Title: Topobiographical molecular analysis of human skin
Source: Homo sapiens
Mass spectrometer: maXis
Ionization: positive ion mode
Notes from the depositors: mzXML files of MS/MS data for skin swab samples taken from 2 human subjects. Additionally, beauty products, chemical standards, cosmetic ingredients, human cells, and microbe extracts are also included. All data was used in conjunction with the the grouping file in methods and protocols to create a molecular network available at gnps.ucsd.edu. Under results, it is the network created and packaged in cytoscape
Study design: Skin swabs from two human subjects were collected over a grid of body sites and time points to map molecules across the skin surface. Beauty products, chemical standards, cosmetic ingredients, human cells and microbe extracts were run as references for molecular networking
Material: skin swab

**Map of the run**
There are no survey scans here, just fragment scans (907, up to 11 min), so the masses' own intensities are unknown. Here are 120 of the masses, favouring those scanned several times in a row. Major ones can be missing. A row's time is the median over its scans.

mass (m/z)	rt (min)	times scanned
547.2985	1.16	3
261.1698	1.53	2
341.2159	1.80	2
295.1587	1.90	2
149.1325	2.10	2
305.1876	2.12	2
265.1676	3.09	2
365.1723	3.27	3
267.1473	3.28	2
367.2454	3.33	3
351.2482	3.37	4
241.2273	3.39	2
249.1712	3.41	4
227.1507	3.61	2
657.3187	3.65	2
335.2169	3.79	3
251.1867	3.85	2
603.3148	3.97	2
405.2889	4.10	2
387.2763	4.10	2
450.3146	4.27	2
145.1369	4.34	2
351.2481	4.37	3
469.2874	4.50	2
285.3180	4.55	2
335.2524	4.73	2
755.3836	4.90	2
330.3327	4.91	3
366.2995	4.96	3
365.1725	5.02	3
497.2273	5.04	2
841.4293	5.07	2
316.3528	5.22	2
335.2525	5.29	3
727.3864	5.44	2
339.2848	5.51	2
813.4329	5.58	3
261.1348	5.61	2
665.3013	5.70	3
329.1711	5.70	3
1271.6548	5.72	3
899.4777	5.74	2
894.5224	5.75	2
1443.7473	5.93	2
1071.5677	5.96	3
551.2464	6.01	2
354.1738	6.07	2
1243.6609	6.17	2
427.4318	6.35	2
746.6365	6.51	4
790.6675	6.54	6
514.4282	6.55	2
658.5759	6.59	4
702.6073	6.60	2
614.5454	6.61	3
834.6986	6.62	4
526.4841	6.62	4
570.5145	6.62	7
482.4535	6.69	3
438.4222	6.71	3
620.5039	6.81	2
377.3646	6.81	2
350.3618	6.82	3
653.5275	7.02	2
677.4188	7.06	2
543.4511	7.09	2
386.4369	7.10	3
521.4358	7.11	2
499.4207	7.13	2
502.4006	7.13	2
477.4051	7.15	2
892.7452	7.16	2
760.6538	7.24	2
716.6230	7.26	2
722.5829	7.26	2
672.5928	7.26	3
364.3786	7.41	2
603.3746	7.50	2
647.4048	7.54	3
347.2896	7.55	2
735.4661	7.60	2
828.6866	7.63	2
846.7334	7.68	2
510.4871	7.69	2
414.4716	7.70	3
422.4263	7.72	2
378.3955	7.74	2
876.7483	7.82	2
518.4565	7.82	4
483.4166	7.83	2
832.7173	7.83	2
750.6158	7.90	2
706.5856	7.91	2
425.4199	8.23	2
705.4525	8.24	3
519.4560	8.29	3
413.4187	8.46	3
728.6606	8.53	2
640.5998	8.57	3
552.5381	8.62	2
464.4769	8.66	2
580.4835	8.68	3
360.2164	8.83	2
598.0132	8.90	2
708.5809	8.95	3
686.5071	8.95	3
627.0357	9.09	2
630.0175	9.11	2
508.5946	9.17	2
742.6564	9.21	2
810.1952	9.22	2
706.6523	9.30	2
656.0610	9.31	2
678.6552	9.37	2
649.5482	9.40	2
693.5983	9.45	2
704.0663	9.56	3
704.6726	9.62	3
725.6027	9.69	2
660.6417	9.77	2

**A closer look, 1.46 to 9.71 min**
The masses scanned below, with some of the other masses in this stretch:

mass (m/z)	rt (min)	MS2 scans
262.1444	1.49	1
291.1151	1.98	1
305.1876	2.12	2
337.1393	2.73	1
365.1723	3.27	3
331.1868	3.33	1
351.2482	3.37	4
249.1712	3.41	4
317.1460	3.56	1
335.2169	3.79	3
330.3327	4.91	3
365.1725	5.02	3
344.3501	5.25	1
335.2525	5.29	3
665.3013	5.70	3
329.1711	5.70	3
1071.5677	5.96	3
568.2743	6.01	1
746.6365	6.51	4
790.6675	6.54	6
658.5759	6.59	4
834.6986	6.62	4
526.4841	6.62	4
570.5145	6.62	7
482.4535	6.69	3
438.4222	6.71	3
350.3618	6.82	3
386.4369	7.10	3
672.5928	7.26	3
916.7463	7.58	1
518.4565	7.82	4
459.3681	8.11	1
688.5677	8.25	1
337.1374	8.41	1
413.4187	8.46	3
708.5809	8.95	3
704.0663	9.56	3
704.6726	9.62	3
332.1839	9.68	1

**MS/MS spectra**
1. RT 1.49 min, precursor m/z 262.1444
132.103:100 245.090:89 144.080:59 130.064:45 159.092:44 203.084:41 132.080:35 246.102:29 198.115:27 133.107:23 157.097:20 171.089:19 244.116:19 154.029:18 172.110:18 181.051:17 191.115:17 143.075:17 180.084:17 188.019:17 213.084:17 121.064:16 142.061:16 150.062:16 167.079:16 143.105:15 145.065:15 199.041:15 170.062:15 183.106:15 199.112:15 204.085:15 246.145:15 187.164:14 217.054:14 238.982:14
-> Ion formula probably C15H20NO3+.

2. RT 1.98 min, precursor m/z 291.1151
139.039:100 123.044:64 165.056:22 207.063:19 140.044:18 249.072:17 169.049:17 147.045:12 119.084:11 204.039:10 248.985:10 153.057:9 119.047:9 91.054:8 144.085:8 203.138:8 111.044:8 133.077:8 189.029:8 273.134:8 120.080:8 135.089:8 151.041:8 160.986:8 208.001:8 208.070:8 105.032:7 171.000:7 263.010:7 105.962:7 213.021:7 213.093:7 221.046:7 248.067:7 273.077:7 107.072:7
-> Ion formula probably C11H19N2O7+. The call may need more than this one scan.
Assigned peaks:
- 91.054 C7H7+
- 105.032 C7H5O+
- 111.044 C6H7O2+
- 119.047 C8H7O+
- 119.084 C9H11+
- 120.080 C8H10N+
- 123.044 C7H7O2+
- 133.077 C8H9N2+
- 139.039 C7H7O3+
- 147.045 C9H7O2+
- 169.049 C8H9O4+
- 189.029 C9H5N2O3+
- 203.138 C9H19N2O3+ (loss of C2O4)
- 249.072 C8H13N2O7+ (loss of C3H6)
Candidates for C11H18N2O7 [M+H]+, with the chance of each:
- COC(=O)CCC(NC(=O)CCC(N)C(=O)O)C(=O)O (in silico): 0.08
- NC(=O)CCC(NC(CCCC(=O)O)C(=O)O)C(=O)O: 0.04
- other: 0.88

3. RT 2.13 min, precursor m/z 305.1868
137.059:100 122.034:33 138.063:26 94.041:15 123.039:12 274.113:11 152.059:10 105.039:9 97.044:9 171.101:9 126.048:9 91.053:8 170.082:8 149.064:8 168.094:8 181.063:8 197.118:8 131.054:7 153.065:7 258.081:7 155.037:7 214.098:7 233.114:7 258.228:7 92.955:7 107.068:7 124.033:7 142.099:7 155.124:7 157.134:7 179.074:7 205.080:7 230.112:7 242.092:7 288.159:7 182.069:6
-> Ion formula probably C17H25N2O3+.
Assigned peaks:
- 91.053 C7H7+
- 107.068 C4H11O3+
- 137.059 C8H9O2+
- 153.065 C7H9N2O2+
- 157.134 C8H17N2O+
- 170.082 C8H12NO3+
- 171.101 C9H15O3+
- 233.114 C14H17O3+ (loss of C3H8N2)
- 288.159 C17H22NO3+ (loss of NH3)
Candidates for C17H24N2O3 [M+H]+, with the chance of each:
- COc1cc(C2N3CC4(C)CN2CC(C)(C3)C4O)ccc1O: 0.14
- other: 0.86

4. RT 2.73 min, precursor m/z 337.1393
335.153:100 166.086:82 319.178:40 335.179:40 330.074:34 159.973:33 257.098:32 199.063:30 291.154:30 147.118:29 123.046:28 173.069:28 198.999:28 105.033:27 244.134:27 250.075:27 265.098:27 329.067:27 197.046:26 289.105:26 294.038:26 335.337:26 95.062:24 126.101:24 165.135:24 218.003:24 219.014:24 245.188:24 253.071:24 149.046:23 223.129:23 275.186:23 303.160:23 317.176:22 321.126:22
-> Ion formula probably C19H22NaO4+. This ion alone may not settle the call.

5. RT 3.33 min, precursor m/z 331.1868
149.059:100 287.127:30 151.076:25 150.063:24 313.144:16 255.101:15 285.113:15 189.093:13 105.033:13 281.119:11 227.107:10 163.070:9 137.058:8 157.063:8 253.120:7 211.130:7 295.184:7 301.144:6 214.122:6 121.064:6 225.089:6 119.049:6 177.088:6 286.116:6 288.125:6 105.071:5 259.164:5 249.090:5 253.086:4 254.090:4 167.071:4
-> Ion formula probably C20H27O4+. This scan alone may not settle the call.
Assigned peaks:
- 105.033 C7H5O+
- 119.049 C8H7O+
- 121.064 C8H9O+
- 137.058 C8H9O2+
- 149.059 C9H9O2+
- 151.076 C9H11O2+
- 157.063 C11H9O+
- 167.071 C9H11O3+
- 211.130 C12H19O3+
- 227.107 C15H15O2+
- 253.120 C17H17O2+
- 287.127 C17H19O4+ (loss of C3H8)
- 301.144 C18H21O4+ (loss of C2H6)

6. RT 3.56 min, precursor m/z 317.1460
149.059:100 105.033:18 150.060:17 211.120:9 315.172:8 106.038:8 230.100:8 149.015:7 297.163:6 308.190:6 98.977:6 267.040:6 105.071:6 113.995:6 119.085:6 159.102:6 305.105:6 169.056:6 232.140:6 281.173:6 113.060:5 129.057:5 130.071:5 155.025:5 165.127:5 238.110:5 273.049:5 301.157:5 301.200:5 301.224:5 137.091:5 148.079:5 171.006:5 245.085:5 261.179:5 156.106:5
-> Ion formula probably C17H21N2O4+. This scan alone may not settle the call.
Assigned peaks:
- 105.033 C7H5O+
- 113.060 C6H9O2+
- 119.085 C9H11+
- 137.091 C4H13N2O3+
- 149.059 C9H9O2+
- 159.102 C8H15O3+
- 165.127 C11H17O+
- 211.120 C14H15N2+

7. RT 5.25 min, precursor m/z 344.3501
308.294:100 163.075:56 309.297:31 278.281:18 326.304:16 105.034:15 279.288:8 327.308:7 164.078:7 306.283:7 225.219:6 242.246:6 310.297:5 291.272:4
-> Ion formula probably C21H46NO2+. This scan alone may not settle the call. Some main peaks are unassigned, so the spectrum may be mixed.

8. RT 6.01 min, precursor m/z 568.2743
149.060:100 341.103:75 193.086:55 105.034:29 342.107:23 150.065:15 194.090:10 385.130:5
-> Ion formula probably C28H42NO11+.
Assigned peaks:
- 105.034 C7H5O+
- 149.060 C9H9O2+
- 193.086 C11H13O3+
- 341.103 C12H21O11+

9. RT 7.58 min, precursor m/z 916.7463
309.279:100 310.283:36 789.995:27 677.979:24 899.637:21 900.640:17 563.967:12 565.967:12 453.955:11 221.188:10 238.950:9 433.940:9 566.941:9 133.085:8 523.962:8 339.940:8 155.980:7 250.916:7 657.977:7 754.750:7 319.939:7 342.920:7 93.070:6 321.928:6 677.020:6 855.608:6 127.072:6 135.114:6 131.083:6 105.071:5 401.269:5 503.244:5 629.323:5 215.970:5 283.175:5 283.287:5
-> Ion formula probably C59H98NO6+.
Assigned peaks:
- 93.070 C7H9+
- 131.083 C10H11+
- 135.114 C10H15+
- 221.188 C15H25O+
- 309.279 C20H37O2+

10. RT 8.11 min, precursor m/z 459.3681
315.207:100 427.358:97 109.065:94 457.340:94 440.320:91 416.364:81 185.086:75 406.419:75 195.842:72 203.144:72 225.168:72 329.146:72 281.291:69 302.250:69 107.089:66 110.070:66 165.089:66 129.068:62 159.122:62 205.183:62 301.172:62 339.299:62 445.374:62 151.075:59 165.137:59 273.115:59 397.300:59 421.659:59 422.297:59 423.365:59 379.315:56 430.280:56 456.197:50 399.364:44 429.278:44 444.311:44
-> Ion formula probably C26H51O6+. This ion alone may not settle the call.

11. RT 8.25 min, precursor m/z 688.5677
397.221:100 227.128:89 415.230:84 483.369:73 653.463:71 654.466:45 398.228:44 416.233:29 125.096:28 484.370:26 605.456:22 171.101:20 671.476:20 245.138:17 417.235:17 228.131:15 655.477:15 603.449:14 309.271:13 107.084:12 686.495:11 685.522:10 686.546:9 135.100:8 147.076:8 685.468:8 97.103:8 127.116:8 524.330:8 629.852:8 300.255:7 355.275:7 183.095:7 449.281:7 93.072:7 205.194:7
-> Ion C39H78NO8+, likely [M+NH4]+ of C39H74O8; structure open. Some main peaks are unassigned, so the spectrum may be mixed.

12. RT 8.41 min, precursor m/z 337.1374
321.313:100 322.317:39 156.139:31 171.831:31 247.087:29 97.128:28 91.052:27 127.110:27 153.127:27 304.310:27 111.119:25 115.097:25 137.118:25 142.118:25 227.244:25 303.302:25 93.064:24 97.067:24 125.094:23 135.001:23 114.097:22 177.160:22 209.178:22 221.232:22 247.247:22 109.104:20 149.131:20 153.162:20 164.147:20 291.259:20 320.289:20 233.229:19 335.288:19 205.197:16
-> Ion formula probably C19H22NaO4+. This ion alone may not settle the call.

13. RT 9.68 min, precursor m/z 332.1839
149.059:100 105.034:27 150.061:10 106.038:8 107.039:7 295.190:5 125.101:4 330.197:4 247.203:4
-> Ion formula probably C19H26NO4+. This scan alone may not settle the call.
Assigned peaks:
- 105.034 C7H5O+
- 149.059 C9H9O2+

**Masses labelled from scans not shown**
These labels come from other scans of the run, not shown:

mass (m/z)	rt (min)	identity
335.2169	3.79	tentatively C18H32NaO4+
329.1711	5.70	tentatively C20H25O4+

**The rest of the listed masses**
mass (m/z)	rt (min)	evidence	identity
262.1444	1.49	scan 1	tentatively C15H20NO3+
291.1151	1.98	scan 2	tentatively C11H19N2O7+
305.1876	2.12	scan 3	tentatively C17H25N2O3+
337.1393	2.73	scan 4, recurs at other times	tentatively C19H22NaO4+ (perhaps background, or a peak's tail)
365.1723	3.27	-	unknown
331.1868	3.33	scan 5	tentatively C20H27O4+
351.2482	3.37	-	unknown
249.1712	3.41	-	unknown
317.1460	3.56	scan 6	tentatively C17H21N2O4+
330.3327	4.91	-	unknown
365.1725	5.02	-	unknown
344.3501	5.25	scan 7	tentatively C21H46NO2+ (the spectrum may be mixed)
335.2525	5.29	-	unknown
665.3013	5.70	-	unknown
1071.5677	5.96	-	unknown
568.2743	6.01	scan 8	tentatively C28H42NO11+
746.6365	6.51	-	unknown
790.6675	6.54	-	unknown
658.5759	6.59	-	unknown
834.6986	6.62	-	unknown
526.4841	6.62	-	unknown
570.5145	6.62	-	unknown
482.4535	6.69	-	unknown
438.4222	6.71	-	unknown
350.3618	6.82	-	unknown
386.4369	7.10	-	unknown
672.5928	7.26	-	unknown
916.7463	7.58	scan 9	tentatively C59H98NO6+
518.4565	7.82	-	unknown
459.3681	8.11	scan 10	tentatively C26H51O6+
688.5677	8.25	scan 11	probably C39H74O8 [M+NH4]+ (the spectrum may be mixed)
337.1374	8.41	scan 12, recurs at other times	tentatively C19H22NaO4+ (perhaps background, or a peak's tail)
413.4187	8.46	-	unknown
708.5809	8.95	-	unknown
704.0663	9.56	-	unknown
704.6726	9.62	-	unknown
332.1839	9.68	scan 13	tentatively C19H26NO4+